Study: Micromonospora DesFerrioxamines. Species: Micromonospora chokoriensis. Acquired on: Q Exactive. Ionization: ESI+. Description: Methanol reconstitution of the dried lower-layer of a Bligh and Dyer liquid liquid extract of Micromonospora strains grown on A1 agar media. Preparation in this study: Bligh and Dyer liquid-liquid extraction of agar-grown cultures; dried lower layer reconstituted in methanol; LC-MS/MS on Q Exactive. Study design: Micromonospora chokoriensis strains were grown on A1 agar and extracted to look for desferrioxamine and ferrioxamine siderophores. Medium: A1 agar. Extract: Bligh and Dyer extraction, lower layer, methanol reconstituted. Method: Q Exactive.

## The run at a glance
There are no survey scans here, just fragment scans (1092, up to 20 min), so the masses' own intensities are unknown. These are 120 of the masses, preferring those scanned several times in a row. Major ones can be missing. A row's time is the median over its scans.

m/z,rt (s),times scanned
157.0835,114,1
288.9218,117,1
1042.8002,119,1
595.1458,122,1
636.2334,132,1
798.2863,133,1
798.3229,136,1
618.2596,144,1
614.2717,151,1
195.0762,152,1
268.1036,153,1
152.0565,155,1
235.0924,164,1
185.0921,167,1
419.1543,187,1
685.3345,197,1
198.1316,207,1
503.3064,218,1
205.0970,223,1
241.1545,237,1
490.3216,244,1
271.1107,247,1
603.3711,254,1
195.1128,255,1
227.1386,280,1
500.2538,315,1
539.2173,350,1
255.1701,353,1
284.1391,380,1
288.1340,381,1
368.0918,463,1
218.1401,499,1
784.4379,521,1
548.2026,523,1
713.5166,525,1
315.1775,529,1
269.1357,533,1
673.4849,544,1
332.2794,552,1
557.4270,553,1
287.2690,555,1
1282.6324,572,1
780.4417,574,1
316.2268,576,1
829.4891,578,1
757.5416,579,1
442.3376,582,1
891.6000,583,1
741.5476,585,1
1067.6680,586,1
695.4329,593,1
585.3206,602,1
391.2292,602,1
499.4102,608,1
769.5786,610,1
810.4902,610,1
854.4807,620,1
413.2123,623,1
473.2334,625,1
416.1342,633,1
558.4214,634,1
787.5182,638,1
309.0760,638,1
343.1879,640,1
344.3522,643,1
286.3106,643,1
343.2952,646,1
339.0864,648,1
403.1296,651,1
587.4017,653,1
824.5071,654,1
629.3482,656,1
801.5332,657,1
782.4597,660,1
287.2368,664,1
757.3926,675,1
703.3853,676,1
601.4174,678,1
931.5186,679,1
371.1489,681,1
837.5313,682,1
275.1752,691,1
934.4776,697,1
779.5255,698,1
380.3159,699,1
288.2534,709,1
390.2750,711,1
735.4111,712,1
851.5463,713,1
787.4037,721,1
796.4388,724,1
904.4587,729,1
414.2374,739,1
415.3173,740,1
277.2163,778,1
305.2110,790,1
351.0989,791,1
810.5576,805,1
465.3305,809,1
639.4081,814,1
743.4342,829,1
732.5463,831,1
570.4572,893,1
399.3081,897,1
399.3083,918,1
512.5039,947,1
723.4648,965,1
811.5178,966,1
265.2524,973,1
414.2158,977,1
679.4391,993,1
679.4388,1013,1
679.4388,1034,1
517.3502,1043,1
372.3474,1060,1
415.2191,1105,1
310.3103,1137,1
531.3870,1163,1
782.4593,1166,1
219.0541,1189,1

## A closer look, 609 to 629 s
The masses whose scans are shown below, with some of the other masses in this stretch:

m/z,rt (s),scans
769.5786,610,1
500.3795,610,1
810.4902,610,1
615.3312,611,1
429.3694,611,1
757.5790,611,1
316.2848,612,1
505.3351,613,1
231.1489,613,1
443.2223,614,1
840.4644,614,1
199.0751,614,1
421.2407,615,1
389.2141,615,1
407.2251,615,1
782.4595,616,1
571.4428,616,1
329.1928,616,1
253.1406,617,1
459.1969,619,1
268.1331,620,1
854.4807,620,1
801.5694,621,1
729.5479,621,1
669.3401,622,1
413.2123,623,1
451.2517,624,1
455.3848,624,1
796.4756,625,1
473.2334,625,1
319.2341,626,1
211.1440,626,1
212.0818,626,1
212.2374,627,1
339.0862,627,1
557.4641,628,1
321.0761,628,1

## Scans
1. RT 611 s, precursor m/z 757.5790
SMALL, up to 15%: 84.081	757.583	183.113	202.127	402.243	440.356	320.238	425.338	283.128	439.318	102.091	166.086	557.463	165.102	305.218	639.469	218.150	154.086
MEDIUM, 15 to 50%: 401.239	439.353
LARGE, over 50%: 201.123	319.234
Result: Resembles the [M+H]+ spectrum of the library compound (CCCCCCCCCCCCCC(=O)N(O)CCCCCNC(=O)CCC(=O)N(O)CCCCCNC(=O)CCC(=O)N(O)CCCCCN, m/z 729.5484); the precursor differs by +C2H4. Likely C39H76N6O8, observed as [M+H]+. Likely change: C2H4 more (chain two carbons longer, or two methyls). The formula is firmer than the structure.
Fragment ions: m/z 757.583 precursor | m/z 639.469 C34H63N4O7+ (loss of C5H14N2O) | m/z 439.353 C25H47N2O4+ | m/z 401.239 C18H33N4O6+ | m/z 283.128 C13H19N2O5+ | m/z 201.123 C9H17N2O3+ | m/z 183.113 C9H15N2O2+ | m/z 165.102 C9H13N2O+

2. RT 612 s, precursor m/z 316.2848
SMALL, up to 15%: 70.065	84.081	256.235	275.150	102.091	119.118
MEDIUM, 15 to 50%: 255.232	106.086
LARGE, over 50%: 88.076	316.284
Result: Ion C18H38NO3+, likely [M+H]+ of C18H37NO3; structure open. Likely class: Fatty Acyls.
Fragment ions: m/z 316.284 precursor | m/z 255.232 C16H31O2+ (loss of C2H7NO) | m/z 106.086 C4H12NO2+ | m/z 88.076 C4H10NO+ | m/z 84.081 C5H10N+ | m/z 70.065 C4H8N+

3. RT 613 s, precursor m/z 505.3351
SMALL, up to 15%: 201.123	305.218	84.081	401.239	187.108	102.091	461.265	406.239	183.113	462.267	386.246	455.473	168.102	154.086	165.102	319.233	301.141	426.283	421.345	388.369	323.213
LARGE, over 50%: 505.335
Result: Low-mass fragments fit 102.091 C5H12NO+, 84.081 C5H10N+. Possible markers: 84.081 (lysine or pipecolate immonium).

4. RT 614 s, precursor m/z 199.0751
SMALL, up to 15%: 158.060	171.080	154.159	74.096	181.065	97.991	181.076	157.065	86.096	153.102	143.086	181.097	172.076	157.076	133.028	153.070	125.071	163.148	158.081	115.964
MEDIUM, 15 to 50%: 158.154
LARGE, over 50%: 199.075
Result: Ion C13H11O2+, likely [M+H]+ of C13H10O2; structure open.

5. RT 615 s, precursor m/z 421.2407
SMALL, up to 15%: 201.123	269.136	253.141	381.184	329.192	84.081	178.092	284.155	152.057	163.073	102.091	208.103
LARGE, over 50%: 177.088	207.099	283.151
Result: Likely COCOCN(COC)c1nc(N(COC)COC)nc(N(COC)COC)n1 (C16H32N6O7, [M+H]+). Likely class: Organonitrogen compounds.
Fragment ions: m/z 329.192 C13H25N6O4+ (loss of C3H8O3) | m/z 283.151 C10H23N2O7+ (loss of C6H10N4) | m/z 207.099 C8H11N6O+ | m/z 201.123 C9H17N2O3+ | m/z 177.088 C7H9N6+ | m/z 84.081 C5H10N+
Structure candidates for C16H32N6O7 [M+H]+, most likely first: COCOCN(COC)c1nc(N(COC)COC)nc(N(COC)COC)n1: 0.74 | something else: 0.26

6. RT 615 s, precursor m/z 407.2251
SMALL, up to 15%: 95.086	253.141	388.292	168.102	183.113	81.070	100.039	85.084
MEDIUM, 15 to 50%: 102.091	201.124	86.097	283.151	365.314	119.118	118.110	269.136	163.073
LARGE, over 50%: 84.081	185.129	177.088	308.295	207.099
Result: Low-mass fragments fit 119.118 C5H15N2O+, 102.091 C5H12NO+, 100.039 C4H6NO2+, 95.086 C7H11+, 86.097 C5H12N+, 84.081 C5H10N+, 81.070 C6H9+. Possible markers: 86.097 (leucine or isoleucine immonium), 84.081 (lysine or pipecolate immonium).

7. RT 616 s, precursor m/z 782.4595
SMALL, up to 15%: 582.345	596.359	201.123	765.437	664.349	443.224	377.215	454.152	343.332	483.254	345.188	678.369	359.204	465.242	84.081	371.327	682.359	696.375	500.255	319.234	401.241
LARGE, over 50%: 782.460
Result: Low-mass fragments fit 84.081 C5H10N+. Possible markers: 84.081 (lysine or pipecolate immonium).

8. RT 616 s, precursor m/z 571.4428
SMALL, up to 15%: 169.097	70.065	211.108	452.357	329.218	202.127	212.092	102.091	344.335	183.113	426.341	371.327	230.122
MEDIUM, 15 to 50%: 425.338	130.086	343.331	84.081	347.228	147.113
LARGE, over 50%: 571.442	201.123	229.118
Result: Ion C30H59N4O6+, likely [M+H]+ of C30H58N4O6; structure open.
Fragment ions: m/z 571.442 precursor | m/z 425.338 C24H45N2O4+ (loss of C6H14N2O2) | m/z 371.327 C21H43N2O3+ | m/z 347.228 C15H31N4O5+ | m/z 343.331 C20H43N2O2+ | m/z 329.218 C15H29N4O4+ | m/z 229.118 C10H17N2O4+ | m/z 212.092 C10H14NO4+ | m/z 211.108 C10H15N2O3+ | m/z 201.123 C9H17N2O3+ | m/z 183.113 C9H15N2O2+ | m/z 169.097 C8H13N2O2+ | m/z 147.113 C6H15N2O2+ | m/z 130.086 C6H12NO2+ | m/z 102.091 C5H12NO+ | m/z 84.081 C5H10N+ | m/z 70.065 C4H8N+

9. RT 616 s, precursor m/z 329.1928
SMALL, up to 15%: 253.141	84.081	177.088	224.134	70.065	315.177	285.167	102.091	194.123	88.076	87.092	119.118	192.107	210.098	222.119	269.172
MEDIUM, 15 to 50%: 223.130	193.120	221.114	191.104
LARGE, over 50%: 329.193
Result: Low-mass fragments fit 84.081 C5H10N+, 70.065 C4H8N+.

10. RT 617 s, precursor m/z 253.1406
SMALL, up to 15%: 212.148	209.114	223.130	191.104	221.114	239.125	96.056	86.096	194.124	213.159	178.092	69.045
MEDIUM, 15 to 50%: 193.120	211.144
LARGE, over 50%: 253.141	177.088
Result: Precursor loses CH2O to 223.130, C2H4O2 to 193.120. Low-mass fragments fit 96.056 C4H6N3+.

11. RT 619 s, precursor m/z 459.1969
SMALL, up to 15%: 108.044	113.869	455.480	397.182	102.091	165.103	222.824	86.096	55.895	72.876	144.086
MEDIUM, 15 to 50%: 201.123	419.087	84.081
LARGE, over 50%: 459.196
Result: Comes out with scan 5, and the two masses fit one molecule, C16H32N6O7, as [M+H]+ there and [M+K]+ here. [M+K]+ of C16H32N6O7; best candidate, uncertain: COCOCN(COC)c1nc(N(COC)COC)nc(N(COC)COC)n1. Another ion of the same compound would help confirm this.
Fragment ions: m/z 459.196 precursor | m/z 165.103 C9H13N2O+ | m/z 108.044 C6H6NO+ | m/z 102.091 C5H12NO+ | m/z 86.096 C5H12N+ | m/z 84.081 C5H10N+

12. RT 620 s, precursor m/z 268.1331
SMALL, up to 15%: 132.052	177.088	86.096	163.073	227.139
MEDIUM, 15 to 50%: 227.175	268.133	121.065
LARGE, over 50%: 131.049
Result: The ion is C17H18NO2+. Likely class: Cinnamic acids and derivatives.
Fragment ions: m/z 268.133 precursor | m/z 131.049 C9H7O+ (loss of C8H11NO) | m/z 121.065 C8H9O+ (loss of C9H9NO)

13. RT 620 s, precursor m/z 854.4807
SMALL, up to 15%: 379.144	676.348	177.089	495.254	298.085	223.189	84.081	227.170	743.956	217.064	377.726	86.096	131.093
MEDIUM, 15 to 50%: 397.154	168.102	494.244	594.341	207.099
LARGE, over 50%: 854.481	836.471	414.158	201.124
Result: Precursor loses H2O to 836.471. Low-mass fragments fit 168.102 C9H14NO2+, 86.096 C5H12N+, 84.081 C5H10N+.

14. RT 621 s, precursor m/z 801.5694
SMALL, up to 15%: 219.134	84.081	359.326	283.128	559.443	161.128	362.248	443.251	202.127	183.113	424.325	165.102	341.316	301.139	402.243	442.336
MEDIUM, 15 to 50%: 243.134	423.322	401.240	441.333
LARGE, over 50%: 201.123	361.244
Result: Low-mass fragments fit 161.128 C7H17N2O2+, 84.081 C5H10N+.

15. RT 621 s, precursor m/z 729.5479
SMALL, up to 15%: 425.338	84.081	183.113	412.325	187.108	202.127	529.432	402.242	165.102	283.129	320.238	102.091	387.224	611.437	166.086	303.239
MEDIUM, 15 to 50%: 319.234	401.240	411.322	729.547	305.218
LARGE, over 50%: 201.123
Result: [M+H]+ of C37H72N6O8; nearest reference C(CCCC)CCCCCCCCC(=O)N(O)CCCCCNC(=O)CCC(=O)N(O)CCCCCNC(=O)CCC(=O)N(O)CCCCCN, or a close isomer. Branching and double-bond position are not determined by this spectrum.
Fragment ions: m/z 729.547 precursor | m/z 611.437 C32H59N4O7+ (loss of C5H14N2O) | m/z 411.322 C23H43N2O4+ | m/z 401.240 C18H33N4O6+ | m/z 283.129 C13H19N2O5+ | m/z 201.123 C9H17N2O3+ | m/z 183.113 C9H15N2O2+ | m/z 165.102 C9H13N2O+

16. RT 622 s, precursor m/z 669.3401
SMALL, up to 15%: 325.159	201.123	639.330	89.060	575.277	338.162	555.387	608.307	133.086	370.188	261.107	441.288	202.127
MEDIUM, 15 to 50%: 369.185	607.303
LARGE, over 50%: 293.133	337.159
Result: Tentative composition C24H46N12NaO9+.
Fragment ions: m/z 639.330 C23H44N12NaO8+ (loss of CH2O) | m/z 607.303 C22H40N12NaO7+ (loss of C2H6O2) | m/z 201.123 C9H17N2O3+ | m/z 89.060 C4H9O2+
Structure candidates for C24H46N12O9 [M+Na]+, most likely first: COCN(COC)c1nc(NCOCNc2nc(N(COC)COC)nc(N(COC)COC)n2)nc(N(COC)COC)n1: 0.18 | something else: 0.82

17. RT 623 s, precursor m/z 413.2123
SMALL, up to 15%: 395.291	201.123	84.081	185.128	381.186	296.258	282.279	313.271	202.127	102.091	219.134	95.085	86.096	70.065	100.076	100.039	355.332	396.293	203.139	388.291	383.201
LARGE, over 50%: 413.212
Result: Precursor loses CH4O to 381.186. Low-mass fragments fit 102.091 C5H12NO+, 100.076 C5H10NO+, 100.039 C4H6NO2+, 95.085 C7H11+, 86.096 C5H12N+, 84.081 C5H10N+, 70.065 C4H8N+. Possible markers: 84.081 (lysine or pipecolate immonium).

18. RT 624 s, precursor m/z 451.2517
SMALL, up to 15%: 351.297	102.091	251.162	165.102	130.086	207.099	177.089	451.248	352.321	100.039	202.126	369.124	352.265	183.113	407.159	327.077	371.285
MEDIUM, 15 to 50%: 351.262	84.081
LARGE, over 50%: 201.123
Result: Low-mass fragments fit 165.102 C9H13N2O+, 130.086 C6H12NO2+, 102.091 C5H12NO+, 84.081 C5H10N+. Possible markers: 84.081 (lysine or pipecolate immonium).

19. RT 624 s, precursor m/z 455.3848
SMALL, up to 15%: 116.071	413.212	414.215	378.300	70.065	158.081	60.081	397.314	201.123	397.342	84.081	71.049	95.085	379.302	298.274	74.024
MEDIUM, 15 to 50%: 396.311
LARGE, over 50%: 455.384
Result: Precursor loses C3H9N to 396.311. Tentative formulas, best first: C26H51N2O4+, score 0.52. The first would be C26H50N2O4 as [M+H]+. Assuming C26H51N2O4+: peaks explained: 397.342 C23H45N2O3+, 396.311 C23H42NO4+, 378.300 C23H40NO3+, 201.123 C9H17N2O3+, 158.081 C7H12NO3+, 116.071 C5H10NO2+, 95.085 C7H11+, 84.081 C5H10N+, 71.049 C4H7O+, 70.065 C4H8N+, 60.081 C3H10N+.

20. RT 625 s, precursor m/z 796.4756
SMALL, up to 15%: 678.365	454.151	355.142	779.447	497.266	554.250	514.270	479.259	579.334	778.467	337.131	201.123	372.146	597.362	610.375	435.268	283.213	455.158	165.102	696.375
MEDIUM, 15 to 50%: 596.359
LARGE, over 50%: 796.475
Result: Precursor loses NH3 to 779.447, H2O to 778.467. Low-mass fragments fit 165.102 C9H13N2O+.

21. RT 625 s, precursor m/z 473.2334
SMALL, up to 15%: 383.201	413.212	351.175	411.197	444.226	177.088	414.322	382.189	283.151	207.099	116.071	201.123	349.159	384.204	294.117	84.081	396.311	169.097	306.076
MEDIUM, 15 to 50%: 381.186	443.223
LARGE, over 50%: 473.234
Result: Tentative composition C17H34N6NaO8+.
Fragment ions: m/z 473.234 precursor | m/z 443.223 C16H32N6NaO7+ (loss of CH2O) | m/z 413.212 C15H30N6NaO6+ (loss of C2H4O2) | m/z 383.201 C14H28N6NaO5+ (loss of C3H6O3) | m/z 381.186 C14H26N6NaO5+ (loss of C3H8O3) | m/z 201.123 C9H17N2O3+ | m/z 116.071 C5H10NO2+

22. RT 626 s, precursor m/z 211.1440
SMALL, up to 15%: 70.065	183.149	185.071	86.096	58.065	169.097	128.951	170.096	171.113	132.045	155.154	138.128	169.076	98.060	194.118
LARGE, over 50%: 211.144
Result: [M+H]+ of C11H18N2O2; probably Cyclo(proline-leucine), CC(C)CC1NC(=O)C2CCCN2C1=O or a near isomer. Likely class: Carboxylic acids and derivatives.
Fragment ions: m/z 211.144 precursor | m/z 194.118 C11H16NO2+ (loss of NH3) | m/z 183.149 C10H19N2O+ (loss of CO) | m/z 171.113 C8H15N2O2+ (loss of C3H4) | m/z 169.097 C8H13N2O2+ (loss of C3H6) | m/z 155.154 C9H19N2+ (loss of C2O2) | m/z 138.128 C9H16N+ (loss of C2H3NO2) | m/z 98.060 C5H8NO+ (loss of C6H11NO) | m/z 86.096 C5H12N+ (loss of C6H7NO2) | m/z 70.065 C4H8N+ (loss of C7H11NO2) | m/z 58.065 C3H8N+ (loss of C8H11NO2)

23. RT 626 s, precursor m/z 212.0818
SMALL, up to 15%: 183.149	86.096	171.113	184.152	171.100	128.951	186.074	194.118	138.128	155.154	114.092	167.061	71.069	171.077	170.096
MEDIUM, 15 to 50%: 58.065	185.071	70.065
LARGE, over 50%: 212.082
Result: The ion is C12H10N3O+. A better scan would help confirm this.

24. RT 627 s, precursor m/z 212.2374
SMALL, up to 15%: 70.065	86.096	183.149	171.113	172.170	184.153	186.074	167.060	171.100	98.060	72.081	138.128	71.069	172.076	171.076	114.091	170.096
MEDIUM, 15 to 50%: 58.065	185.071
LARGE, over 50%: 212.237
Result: The ion is C14H30N+.
Fragment ions: m/z 212.237 precursor | m/z 86.096 C5H12N+ (loss of C9H18) | m/z 70.065 C4H8N+ (loss of C10H22) | m/z 58.065 C3H8N+ (loss of C11H22)

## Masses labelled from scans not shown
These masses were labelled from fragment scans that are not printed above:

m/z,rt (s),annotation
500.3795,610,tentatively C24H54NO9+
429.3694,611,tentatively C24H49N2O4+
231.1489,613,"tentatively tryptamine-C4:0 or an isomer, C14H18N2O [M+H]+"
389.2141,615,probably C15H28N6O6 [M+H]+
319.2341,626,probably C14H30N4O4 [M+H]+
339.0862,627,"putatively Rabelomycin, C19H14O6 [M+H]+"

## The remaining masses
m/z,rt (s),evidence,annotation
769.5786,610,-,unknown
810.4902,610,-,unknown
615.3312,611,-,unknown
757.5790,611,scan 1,probably C39H76N6O8 [M+H]+
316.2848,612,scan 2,probably C18H37NO3 [M+H]+
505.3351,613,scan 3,unknown
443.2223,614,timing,"probably [M+Na]+ of the molecule that gives 421.2407 (likely COCOCN(COC)c1nc(N(COC)COC)nc(N(COC)COC)n1), usually a lab contaminant"
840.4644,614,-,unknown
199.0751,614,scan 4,probably C13H10O2 [M+H]+
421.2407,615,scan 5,"likely COCOCN(COC)c1nc(N(COC)COC)nc(N(COC)COC)n1, C16H32N6O7 [M+H]+, usually a lab contaminant"
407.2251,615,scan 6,unknown
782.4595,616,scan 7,unknown
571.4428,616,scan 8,probably C30H58N4O6 [M+H]+
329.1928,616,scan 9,unknown
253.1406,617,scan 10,unknown
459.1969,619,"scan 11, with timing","probably [M+K]+ of the molecule that gives 421.2407 (likely COCOCN(COC)c1nc(N(COC)COC)nc(N(COC)COC)n1), usually a lab contaminant"
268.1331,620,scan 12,C17H18NO2+
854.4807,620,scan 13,unknown
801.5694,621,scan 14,unknown
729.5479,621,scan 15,"tentatively CCCCCCCCCCCCCC(=O)N(O)CCCCCNC(=O)CCC(=O)N(O)CCCCCNC(=O)CCC(=O)N(O)CCCCCN or an isomer, C37H72N6O8 [M+H]+"
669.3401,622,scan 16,tentatively C24H46N12NaO9+
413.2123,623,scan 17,unknown
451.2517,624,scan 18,unknown
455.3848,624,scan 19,unknown
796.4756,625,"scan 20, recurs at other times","unknown (perhaps background, or a peak's tail)"
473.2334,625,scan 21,tentatively C17H34N6NaO8+
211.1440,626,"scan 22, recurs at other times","likely Cyclo(proline-leucine) or an isomer, C11H18N2O2 [M+H]+ (perhaps background, or a peak's tail)"
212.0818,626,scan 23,probably C12H10N3O+
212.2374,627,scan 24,C14H30N+
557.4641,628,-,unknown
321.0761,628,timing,probably [M+H-H2O]+ of the molecule that gives 339.0862 (putatively Rabelomycin)

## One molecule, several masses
- At 615 s, 3 masses probably come from one molecule, likely COCOCN(COC)c1nc(N(COC)COC)nc(N(COC)COC)n1 (C16H32N6O7), usually a lab contaminant: 421.2407 [M+H]+, 443.2223 [M+Na]+ and 459.1969 [M+K]+.
- At 627 s, 2 masses probably come from one molecule, putatively Rabelomycin (C19H14O6): 339.0862 [M+H]+ and 321.0761 [M+H-H2O]+.